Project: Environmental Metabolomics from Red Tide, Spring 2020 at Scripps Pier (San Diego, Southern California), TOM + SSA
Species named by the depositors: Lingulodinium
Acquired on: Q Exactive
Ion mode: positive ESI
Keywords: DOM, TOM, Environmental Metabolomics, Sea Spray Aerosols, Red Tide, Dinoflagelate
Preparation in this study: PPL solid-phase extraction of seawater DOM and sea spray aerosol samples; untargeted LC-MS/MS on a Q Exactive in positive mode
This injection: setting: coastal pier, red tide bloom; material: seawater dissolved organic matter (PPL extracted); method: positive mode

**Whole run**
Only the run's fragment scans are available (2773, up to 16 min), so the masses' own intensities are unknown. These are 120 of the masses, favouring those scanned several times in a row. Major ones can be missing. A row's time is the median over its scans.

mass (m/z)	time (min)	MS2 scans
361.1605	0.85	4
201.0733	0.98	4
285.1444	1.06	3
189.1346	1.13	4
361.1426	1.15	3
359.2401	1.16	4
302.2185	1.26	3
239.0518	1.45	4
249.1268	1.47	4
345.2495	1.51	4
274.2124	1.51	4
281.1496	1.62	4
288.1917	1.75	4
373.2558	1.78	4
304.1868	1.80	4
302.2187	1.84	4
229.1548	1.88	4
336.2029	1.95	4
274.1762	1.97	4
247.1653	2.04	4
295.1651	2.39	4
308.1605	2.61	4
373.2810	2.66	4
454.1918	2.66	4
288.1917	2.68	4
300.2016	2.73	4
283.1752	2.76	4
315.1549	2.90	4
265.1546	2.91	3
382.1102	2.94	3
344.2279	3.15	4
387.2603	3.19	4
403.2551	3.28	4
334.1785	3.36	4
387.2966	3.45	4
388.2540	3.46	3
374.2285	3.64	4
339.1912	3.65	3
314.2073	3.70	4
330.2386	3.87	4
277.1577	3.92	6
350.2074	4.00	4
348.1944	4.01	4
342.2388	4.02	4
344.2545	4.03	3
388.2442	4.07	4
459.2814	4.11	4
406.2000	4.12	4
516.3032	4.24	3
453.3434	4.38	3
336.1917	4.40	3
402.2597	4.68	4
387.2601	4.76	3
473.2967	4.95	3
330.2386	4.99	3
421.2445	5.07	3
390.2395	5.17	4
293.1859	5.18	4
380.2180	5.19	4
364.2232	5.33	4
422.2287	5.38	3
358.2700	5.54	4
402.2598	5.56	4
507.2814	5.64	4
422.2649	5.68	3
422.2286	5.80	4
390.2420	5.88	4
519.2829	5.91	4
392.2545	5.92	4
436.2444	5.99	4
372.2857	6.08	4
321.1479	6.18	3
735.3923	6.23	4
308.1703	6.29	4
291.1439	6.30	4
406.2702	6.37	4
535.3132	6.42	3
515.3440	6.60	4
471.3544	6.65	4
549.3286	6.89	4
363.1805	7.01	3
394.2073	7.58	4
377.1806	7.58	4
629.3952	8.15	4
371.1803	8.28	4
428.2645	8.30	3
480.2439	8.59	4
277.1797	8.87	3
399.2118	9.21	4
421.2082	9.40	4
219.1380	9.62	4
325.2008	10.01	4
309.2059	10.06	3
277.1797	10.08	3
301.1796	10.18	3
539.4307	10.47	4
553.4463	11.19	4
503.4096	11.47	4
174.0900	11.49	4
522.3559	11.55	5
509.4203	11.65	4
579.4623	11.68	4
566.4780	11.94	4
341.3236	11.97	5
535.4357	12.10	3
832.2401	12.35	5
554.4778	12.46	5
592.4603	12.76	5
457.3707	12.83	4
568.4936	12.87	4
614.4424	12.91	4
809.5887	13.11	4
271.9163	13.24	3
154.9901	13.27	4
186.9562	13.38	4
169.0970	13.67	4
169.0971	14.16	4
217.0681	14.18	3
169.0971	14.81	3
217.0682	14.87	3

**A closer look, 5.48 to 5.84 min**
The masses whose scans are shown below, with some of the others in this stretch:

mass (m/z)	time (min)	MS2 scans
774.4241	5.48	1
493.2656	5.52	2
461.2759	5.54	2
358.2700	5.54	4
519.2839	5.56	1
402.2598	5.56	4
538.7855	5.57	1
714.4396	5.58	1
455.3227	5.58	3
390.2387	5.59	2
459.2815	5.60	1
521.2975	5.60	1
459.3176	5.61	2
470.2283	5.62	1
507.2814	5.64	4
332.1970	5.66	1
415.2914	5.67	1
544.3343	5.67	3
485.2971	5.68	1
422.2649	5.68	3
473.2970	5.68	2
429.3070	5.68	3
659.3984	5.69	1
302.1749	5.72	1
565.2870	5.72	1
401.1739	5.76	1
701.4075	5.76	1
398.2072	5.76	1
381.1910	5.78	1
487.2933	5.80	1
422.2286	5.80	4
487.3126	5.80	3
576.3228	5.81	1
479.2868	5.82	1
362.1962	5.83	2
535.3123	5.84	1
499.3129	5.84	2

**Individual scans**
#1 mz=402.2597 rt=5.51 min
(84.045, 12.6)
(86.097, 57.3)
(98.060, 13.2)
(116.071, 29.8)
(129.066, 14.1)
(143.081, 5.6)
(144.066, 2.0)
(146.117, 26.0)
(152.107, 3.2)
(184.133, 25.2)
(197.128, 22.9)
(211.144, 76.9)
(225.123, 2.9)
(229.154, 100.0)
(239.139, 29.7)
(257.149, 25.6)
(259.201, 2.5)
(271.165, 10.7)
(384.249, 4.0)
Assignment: Likely formula C19H35N3O6 ([M+H]+, ion C19H36N3O6+). Estimated probability 1.00.
Peak formulas, by exact mass: 84.045 C4H6NO+ | 86.097 C5H12N+ | 98.060 C5H8NO+ | 116.071 C5H10NO2+ | 129.066 C5H9N2O2+ | 143.081 C6H11N2O2+ | 146.117 C7H16NO2+ | 184.133 C10H18NO2+ | 197.128 C10H17N2O2+ | 211.144 C11H19N2O2+ | 229.154 C11H21N2O3+ | 239.139 C12H19N2O3+ | 257.149 C12H21N2O4+ | 271.165 C13H23N2O4+ | 384.249 C19H34N3O5+

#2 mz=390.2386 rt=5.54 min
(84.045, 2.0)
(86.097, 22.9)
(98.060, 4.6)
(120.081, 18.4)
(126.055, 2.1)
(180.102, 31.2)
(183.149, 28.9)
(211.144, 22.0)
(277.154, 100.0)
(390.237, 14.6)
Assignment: Likely formula C21H31N3O4 ([M+H]+, ion C21H32N3O4+). Estimated probability 1.00.
Chance of each structure for C21H31N3O4 [M+H]+: COC(=O)C(Cc1ccccc1)NC(=O)C1CCCN1C(=O)C(N)CC(C)C (in silico): 18% | CCC(C)C(N)C(=O)N1CCCC1C(=O)NC(Cc1ccccc1)C(=O)OC (in silico): 3% | something else: 79%
Peak formulas, by exact mass: 86.097 C5H12N+ | 98.060 C5H8NO+ | 180.102 C10H14NO2+ | 183.149 C10H19N2O+ | 211.144 C11H19N2O2+ | 277.154 C15H21N2O3+ | 390.237 precursor

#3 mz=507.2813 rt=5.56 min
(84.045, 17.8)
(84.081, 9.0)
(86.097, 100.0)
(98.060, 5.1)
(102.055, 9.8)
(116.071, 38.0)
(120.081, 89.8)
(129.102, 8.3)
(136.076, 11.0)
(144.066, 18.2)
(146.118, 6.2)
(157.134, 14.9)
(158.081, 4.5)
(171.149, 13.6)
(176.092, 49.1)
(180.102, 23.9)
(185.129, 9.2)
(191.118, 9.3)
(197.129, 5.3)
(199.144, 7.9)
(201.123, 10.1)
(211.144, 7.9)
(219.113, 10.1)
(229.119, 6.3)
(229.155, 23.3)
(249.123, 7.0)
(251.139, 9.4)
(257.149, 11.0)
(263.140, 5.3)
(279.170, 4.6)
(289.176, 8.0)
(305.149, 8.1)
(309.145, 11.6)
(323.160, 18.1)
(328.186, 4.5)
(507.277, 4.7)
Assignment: Likely formula C25H38N4O7 ([M+H]+, ion C25H39N4O7+). Estimated probability 0.91. Likely class: Polypeptides. A better scan would help confirm this.
Peak formulas, by exact mass: 84.045 C4H6NO+ | 84.081 C5H10N+ | 86.097 C5H12N+ | 98.060 C5H8NO+ | 102.055 C4H8NO2+ | 116.071 C5H10NO2+ | 129.102 C6H13N2O+ | 136.076 C8H10NO+ | 144.066 C6H10NO3+ | 146.118 C7H16NO2+ | 157.134 C8H17N2O+ | 158.081 C7H12NO3+ | 171.149 C9H19N2O+ | 176.092 C7H14NO4+ | 180.102 C10H14NO2+ | 185.129 C9H17N2O2+ | 191.118 C11H15N2O+ | 197.129 C10H17N2O2+ | 199.144 C10H19N2O2+ | 201.123 C9H17N2O3+ | 211.144 C11H19N2O2+ | 219.113 C12H15N2O2+ | 229.119 C10H17N2O4+ | 229.155 C11H21N2O3+ | 249.123 C13H17N2O3+ | 251.139 C13H19N2O3+ | 257.149 C12H21N2O4+ | 263.140 C14H19N2O3+ | 279.170 C15H23N2O3+ | 289.176 C13H25N2O5+ | 305.149 C16H21N2O4+ | 309.145 C15H21N2O5+ | 323.160 C16H23N2O5+ | 507.277 precursor

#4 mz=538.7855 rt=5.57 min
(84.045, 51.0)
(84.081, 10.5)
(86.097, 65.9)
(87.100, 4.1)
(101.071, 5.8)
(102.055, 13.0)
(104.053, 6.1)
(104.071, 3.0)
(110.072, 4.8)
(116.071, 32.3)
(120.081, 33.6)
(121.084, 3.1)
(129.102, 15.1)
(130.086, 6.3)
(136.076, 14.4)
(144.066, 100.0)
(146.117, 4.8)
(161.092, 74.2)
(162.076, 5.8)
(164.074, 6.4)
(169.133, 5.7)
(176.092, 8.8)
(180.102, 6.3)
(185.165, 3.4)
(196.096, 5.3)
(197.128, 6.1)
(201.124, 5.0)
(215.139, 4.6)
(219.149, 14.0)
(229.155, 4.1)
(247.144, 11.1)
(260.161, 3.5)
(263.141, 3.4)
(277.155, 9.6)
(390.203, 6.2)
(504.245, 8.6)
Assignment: Fragments with one fitting formula: 169.133 C9H17N2O+, 162.076 C6H12NO4+, 161.092 C6H13N2O3+, 144.066 C6H10NO3+, 136.076 C8H10NO+, 130.086 C6H12NO2+, 129.102 C6H13N2O+, 116.071 C5H10NO2+, 102.055 C4H8NO2+, 101.071 C4H9N2O+, 86.097 C5H12N+, 84.081 C5H10N+, 84.045 C4H6NO+. Commonly read as 86.097 (leucine or isoleucine immonium), 84.045 (glutamate or glutamine fragment), though other structures fit. No formula scored well. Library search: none.

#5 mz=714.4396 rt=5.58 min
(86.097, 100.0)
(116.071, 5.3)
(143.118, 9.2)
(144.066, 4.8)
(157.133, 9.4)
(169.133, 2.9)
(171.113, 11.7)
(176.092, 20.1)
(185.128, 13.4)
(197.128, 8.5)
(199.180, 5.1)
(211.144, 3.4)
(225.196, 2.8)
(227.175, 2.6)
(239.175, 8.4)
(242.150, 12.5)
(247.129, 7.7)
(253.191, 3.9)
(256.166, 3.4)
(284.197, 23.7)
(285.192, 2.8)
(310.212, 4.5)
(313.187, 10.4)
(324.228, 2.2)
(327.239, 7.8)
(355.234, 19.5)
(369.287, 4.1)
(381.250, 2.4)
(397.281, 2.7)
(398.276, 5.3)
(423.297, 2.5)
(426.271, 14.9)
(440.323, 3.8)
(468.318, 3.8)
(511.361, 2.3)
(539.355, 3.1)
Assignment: Fragments with one fitting formula: 171.113 C8H15N2O2+, 157.133 C8H17N2O+, 143.118 C7H15N2O+, 116.071 C5H10NO2+, 86.097 C5H12N+. Commonly read as 86.097 (leucine or isoleucine immonium), though other structures fit. No formula scored well. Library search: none.

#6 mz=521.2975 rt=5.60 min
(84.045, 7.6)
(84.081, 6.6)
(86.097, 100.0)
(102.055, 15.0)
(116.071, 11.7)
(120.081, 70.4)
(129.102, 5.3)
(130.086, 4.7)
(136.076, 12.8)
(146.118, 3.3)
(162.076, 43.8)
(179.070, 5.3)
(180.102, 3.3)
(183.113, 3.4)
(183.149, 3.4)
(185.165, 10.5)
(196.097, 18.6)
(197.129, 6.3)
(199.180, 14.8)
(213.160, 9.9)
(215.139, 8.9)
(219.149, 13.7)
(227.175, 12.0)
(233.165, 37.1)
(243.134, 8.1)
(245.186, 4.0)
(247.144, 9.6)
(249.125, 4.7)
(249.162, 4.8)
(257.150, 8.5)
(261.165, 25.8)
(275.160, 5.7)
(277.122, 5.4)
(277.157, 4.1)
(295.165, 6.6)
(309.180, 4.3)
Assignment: Likely formula C26H40N4O7 ([M+H]+, ion C26H41N4O7+). A better scan would help confirm this. Estimated probability 0.86.
Peak formulas, by exact mass: 84.045 C4H6NO+ | 84.081 C5H10N+ | 86.097 C5H12N+ | 102.055 C4H8NO2+ | 116.071 C5H10NO2+ | 129.102 C6H13N2O+ | 130.086 C6H12NO2+ | 136.076 C8H10NO+ | 162.076 C6H12NO4+ | 179.070 C10H11O3+ | 185.165 C10H21N2O+ | 196.097 C10H14NO3+ | 197.129 C10H17N2O2+ | 199.180 C11H23N2O+ | 213.160 C11H21N2O2+ | 215.139 C10H19N2O3+ | 219.149 C13H19N2O+ | 227.175 C12H23N2O2+ | 233.165 C14H21N2O+ | 243.134 C11H19N2O4+ | 247.144 C14H19N2O2+ | 257.150 C12H21N2O4+ | 261.165 C20H21+ | 275.160 C12H23N2O5+ | 295.165 C15H23N2O4+ | 309.180 C16H25N2O4+

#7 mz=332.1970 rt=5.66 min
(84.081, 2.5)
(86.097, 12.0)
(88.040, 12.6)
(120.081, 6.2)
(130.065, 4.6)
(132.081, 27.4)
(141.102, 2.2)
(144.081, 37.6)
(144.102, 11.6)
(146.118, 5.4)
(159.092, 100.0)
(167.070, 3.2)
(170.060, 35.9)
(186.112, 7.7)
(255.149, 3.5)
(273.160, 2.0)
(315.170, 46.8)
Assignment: Likely COC(=O)C(CC(C)C)NC(=O)C(N)Cc1c[nH]c2ccccc12 or a close isomer (C18H25N3O3, [M+H]+). Estimated probability 0.74. Likely class: Carboxylic acids and derivatives.
Peak formulas, by exact mass: 86.097 C5H12N+ | 88.040 C3H6NO2+ | 130.065 C9H8N+ | 132.081 C9H10N+ | 144.081 C10H10N+ | 144.102 C7H14NO2+ | 146.118 C7H16NO2+ | 159.092 C10H11N2+ | 170.060 C11H8NO+ | 186.112 C9H16NO3+ | 315.170 C18H23N2O3+

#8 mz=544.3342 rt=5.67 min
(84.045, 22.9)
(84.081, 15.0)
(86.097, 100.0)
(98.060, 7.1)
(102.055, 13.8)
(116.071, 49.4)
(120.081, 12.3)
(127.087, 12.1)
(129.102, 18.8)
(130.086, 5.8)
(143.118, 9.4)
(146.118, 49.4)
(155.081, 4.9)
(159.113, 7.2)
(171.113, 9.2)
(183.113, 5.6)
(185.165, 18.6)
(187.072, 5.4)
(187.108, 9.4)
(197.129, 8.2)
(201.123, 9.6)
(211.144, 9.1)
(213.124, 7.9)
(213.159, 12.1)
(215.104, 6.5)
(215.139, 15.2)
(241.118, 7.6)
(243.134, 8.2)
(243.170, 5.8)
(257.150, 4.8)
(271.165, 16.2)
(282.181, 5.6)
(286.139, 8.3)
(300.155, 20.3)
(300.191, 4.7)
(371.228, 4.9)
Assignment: Tentative composition C25H46N5O8+. Estimated probability 0.59.
Peak formulas, by exact mass: 84.045 C4H6NO+ | 84.081 C5H10N+ | 86.097 C5H12N+ | 98.060 C5H8NO+ | 102.055 C4H8NO2+ | 116.071 C5H10NO2+ | 127.087 C6H11N2O+ | 129.102 C6H13N2O+ | 130.086 C6H12NO2+ | 143.118 C7H15N2O+ | 146.118 C7H16NO2+ | 155.081 C7H11N2O2+ | 159.113 C7H15N2O2+ | 171.113 C8H15N2O2+ | 183.113 C9H15N2O2+ | 185.165 C10H21N2O+ | 187.072 C7H11N2O4+ | 187.108 C8H15N2O3+ | 197.129 C10H17N2O2+ | 201.123 C9H17N2O3+ | 211.144 C11H19N2O2+ | 213.124 C10H17N2O3+ | 213.159 C11H21N2O2+ | 215.104 C9H15N2O4+ | 215.139 C10H19N2O3+ | 241.118 C11H17N2O4+ | 243.134 C11H19N2O4+ | 243.170 C12H23N2O3+ | 257.150 C12H21N2O4+ | 271.165 C13H23N2O4+ | 282.181 C14H24N3O3+ | 286.139 C12H20N3O5+ | 300.155 C13H22N3O5+ | 300.191 C14H26N3O4+

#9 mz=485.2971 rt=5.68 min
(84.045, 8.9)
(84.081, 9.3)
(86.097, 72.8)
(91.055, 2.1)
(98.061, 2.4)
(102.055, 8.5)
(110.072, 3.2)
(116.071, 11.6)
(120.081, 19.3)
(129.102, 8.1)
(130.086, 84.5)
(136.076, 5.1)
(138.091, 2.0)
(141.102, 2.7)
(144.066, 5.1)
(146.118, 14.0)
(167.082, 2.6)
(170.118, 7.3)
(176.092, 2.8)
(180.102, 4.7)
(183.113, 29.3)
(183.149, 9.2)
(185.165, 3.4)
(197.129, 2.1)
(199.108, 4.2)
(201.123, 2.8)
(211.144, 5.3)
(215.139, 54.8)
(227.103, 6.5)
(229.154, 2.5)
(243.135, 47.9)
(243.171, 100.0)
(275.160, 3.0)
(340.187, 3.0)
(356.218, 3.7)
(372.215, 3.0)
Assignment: Likely formula C23H40N4O7 ([M+H]+, ion C23H41N4O7+). Estimated probability 0.82.
Peak formulas, by exact mass: 84.045 C4H6NO+ | 84.081 C5H10N+ | 86.097 C5H12N+ | 102.055 C4H8NO2+ | 116.071 C5H10NO2+ | 129.102 C6H13N2O+ | 130.086 C6H12NO2+ | 136.076 C8H10NO+ | 144.066 C6H10NO3+ | 146.118 C7H16NO2+ | 170.118 C9H16NO2+ | 180.102 C10H14NO2+ | 183.113 C9H15N2O2+ | 183.149 C10H19N2O+ | 199.108 C9H15N2O3+ | 211.144 C11H19N2O2+ | 215.139 C10H19N2O3+ | 227.103 C10H15N2O4+ | 243.135 C11H19N2O4+ | 243.171 C12H23N2O3+

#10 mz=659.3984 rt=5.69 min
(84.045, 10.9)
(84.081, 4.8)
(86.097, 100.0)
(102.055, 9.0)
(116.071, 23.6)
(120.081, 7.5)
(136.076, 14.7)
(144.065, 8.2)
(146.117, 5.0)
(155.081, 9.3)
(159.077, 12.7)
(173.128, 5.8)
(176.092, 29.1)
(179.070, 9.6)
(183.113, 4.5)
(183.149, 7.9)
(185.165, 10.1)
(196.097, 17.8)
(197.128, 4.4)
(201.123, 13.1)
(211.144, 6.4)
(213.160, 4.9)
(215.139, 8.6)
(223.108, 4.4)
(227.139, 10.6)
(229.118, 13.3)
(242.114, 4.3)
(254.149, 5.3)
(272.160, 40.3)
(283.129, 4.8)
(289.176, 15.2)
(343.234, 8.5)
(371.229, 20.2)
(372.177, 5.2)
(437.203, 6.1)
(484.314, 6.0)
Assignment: Fragments with one fitting formula: 173.128 C8H17N2O2+, 159.077 C6H11N2O3+, 155.081 C7H11N2O2+, 146.117 C7H16NO2+, 144.065 C6H10NO3+, 136.076 C8H10NO+, 116.071 C5H10NO2+, 102.055 C4H8NO2+, 86.097 C5H12N+, 84.045 C4H6NO+. Commonly read as 86.097 (leucine or isoleucine immonium), though other structures fit. No formula scored well. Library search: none.

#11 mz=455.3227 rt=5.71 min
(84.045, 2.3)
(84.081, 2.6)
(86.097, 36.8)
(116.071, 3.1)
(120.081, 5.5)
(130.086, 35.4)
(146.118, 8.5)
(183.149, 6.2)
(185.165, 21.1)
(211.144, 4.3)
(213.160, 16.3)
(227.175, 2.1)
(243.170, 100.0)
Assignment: Tentative composition C23H43N4O5+. Estimated probability 0.86.
Peak formulas, by exact mass: 86.097 C5H12N+ | 130.086 C6H12NO2+ | 146.118 C7H16NO2+ | 183.149 C10H19N2O+ | 185.165 C10H21N2O+ | 211.144 C11H19N2O2+ | 213.160 C11H21N2O2+ | 243.170 C12H23N2O3+

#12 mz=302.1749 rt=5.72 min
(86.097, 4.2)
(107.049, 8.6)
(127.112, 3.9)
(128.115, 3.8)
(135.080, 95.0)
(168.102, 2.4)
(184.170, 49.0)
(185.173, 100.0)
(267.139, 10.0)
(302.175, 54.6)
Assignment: Mass differences fit H2O + NH3 to 267.139. Fragments with one fitting formula: 135.080 C9H11O+, 107.049 C7H7O+. No formula scored well. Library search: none.

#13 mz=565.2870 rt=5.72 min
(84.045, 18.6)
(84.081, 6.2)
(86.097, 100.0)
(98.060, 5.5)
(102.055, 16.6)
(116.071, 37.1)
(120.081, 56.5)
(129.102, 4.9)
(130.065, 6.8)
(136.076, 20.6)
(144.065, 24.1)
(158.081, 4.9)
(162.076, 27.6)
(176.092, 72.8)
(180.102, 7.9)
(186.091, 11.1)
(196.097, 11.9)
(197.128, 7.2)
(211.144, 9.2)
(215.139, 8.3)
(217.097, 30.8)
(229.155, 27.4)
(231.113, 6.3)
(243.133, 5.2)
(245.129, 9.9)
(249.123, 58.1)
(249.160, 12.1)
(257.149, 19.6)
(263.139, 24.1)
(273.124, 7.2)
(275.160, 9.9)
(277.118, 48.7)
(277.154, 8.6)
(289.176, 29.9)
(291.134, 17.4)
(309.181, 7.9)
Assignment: Likely formula C27H40N4O9 ([M+H]+, ion C27H41N4O9+). Estimated probability 0.79.
Peak formulas, by exact mass: 84.045 C4H6NO+ | 84.081 C5H10N+ | 86.097 C5H12N+ | 98.060 C5H8NO+ | 102.055 C4H8NO2+ | 116.071 C5H10NO2+ | 129.102 C6H13N2O+ | 130.065 C9H8N+ | 136.076 C8H10NO+ | 144.065 C6H10NO3+ | 158.081 C7H12NO3+ | 162.076 C6H12NO4+ | 176.092 C7H14NO4+ | 180.102 C10H14NO2+ | 186.091 C12H12NO+ | 196.097 C10H14NO3+ | 197.128 C10H17N2O2+ | 211.144 C11H19N2O2+ | 215.139 C10H19N2O3+ | 217.097 C12H13N2O2+ | 229.155 C11H21N2O3+ | 231.113 C13H15N2O2+ | 245.129 C14H17N2O2+ | 249.123 C13H17N2O3+ | 249.160 C14H21N2O2+ | 257.149 C12H21N2O4+ | 263.139 C14H19N2O3+ | 273.124 C15H17N2O3+ | 275.160 C12H23N2O5+ | 277.118 C14H17N2O4+ | 289.176 C13H25N2O5+ | 291.134 C15H19N2O4+ | 309.181 C16H25N2O4+

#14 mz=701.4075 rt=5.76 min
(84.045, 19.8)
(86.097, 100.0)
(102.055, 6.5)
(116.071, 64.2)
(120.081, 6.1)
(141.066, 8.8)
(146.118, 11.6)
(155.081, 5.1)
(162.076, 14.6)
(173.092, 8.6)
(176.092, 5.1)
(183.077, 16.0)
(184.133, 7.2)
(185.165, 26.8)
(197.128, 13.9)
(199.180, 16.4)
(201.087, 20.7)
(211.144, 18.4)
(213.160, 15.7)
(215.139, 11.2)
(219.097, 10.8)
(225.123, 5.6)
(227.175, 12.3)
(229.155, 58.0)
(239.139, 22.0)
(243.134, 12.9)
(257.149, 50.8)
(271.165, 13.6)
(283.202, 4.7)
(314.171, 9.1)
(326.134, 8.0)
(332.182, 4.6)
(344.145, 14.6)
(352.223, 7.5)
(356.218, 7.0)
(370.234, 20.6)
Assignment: Fragments with one fitting formula: 173.092 C7H13N2O3+, 155.081 C7H11N2O2+, 146.118 C7H16NO2+, 141.066 C6H9N2O2+, 116.071 C5H10NO2+, 102.055 C4H8NO2+, 86.097 C5H12N+, 84.045 C4H6NO+. Commonly read as 86.097 (leucine or isoleucine immonium), 84.045 (glutamate or glutamine fragment), though other structures fit. Formula candidates: C41H54FN4O5+, score 0.41; C32H57N6O11+, score 0.11. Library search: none.

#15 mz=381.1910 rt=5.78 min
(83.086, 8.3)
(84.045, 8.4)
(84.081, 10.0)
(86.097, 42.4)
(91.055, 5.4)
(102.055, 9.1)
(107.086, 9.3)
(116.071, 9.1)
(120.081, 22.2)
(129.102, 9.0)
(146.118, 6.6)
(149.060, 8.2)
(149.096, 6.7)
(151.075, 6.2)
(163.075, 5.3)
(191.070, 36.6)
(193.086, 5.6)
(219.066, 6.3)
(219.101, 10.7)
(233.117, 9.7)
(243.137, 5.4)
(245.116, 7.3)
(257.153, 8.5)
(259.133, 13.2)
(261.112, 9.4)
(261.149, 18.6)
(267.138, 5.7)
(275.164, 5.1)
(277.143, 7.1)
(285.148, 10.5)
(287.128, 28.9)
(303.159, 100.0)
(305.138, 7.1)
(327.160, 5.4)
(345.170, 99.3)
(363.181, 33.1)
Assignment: Mass differences fit H2O to 363.181, 2 H2O to 345.170. Fragments with one fitting formula: 149.096 C10H13O+, 146.118 C7H16NO2+, 129.102 C6H13N2O+, 116.071 C5H10NO2+, 107.086 C8H11+, 102.055 C4H8NO2+, 91.055 C7H7+, 86.097 C5H12N+, 84.081 C5H10N+, 84.045 C4H6NO+, 83.086 C6H11+. Commonly read as 86.097 (leucine or isoleucine immonium), though other structures fit. No formula scored well. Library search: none.

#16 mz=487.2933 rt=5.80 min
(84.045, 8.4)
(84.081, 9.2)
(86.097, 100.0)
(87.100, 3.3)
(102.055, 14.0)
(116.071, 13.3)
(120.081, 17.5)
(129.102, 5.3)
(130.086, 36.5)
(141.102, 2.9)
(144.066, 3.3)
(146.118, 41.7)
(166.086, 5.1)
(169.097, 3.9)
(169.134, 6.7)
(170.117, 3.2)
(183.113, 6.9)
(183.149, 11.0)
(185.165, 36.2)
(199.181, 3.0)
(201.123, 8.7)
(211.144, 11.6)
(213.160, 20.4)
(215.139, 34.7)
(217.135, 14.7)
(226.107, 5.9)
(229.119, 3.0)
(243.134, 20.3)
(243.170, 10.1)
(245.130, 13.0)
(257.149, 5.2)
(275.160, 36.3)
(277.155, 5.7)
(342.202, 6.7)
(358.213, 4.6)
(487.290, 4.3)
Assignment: Fragments with one fitting formula: 169.134 C9H17N2O+, 146.118 C7H16NO2+, 130.086 C6H12NO2+, 129.102 C6H13N2O+, 116.071 C5H10NO2+, 102.055 C4H8NO2+, 86.097 C5H12N+, 84.081 C5H10N+, 84.045 C4H6NO+. Commonly read as 86.097 (leucine or isoleucine immonium), though other structures fit. No formula scored well. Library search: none.

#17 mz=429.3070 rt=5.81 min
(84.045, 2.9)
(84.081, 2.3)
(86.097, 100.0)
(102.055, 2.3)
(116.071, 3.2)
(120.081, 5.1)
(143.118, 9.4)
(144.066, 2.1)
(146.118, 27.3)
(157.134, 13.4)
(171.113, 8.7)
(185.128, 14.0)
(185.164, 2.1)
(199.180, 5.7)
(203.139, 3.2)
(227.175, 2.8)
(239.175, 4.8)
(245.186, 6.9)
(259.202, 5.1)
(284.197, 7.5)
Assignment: Likely formula C21H40N4O5 ([M+H]+, ion C21H41N4O5+). Estimated probability 0.87.
Peak formulas, by exact mass: 86.097 C5H12N+ | 143.118 C7H15N2O+ | 146.118 C7H16NO2+ | 157.134 C8H17N2O+ | 171.113 C8H15N2O2+ | 185.128 C9H17N2O2+ | 199.180 C11H23N2O+ | 239.175 C13H23N2O2+ | 245.186 C12H25N2O3+ | 259.202 C13H27N2O3+ | 284.197 C14H26N3O3+

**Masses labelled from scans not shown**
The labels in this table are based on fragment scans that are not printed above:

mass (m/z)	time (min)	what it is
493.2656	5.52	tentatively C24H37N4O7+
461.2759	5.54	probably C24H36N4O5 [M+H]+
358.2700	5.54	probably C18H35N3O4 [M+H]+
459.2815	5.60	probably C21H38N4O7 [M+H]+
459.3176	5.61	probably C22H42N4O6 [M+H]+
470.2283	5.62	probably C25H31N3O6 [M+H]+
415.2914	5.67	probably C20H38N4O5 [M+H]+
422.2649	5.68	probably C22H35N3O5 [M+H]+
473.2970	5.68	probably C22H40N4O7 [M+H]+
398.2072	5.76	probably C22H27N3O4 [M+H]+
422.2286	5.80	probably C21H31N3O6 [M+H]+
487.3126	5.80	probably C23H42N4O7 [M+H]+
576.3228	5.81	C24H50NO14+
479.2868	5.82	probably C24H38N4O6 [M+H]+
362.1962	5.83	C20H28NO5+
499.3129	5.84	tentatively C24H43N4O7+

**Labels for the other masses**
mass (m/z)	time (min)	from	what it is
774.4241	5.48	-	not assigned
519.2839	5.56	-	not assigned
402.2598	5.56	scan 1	probably C19H35N3O6 [M+H]+
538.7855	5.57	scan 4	not assigned
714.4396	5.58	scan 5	not assigned
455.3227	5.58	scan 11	tentatively C23H43N4O5+
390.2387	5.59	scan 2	probably C21H31N3O4 [M+H]+
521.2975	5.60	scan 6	probably C26H40N4O7 [M+H]+
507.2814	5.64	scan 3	probably C25H38N4O7 [M+H]+
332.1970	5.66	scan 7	likely COC(=O)C(CC(C)C)NC(=O)C(N)Cc1c[nH]c2ccccc12 or an isomer, C18H25N3O3 [M+H]+
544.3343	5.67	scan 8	tentatively C25H46N5O8+
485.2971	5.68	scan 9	probably C23H40N4O7 [M+H]+
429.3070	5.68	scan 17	probably C21H40N4O5 [M+H]+
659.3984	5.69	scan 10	not assigned
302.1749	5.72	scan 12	not assigned
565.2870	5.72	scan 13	probably C27H40N4O9 [M+H]+
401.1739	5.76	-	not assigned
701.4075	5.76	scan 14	not assigned
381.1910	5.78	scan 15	not assigned
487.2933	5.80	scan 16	not assigned
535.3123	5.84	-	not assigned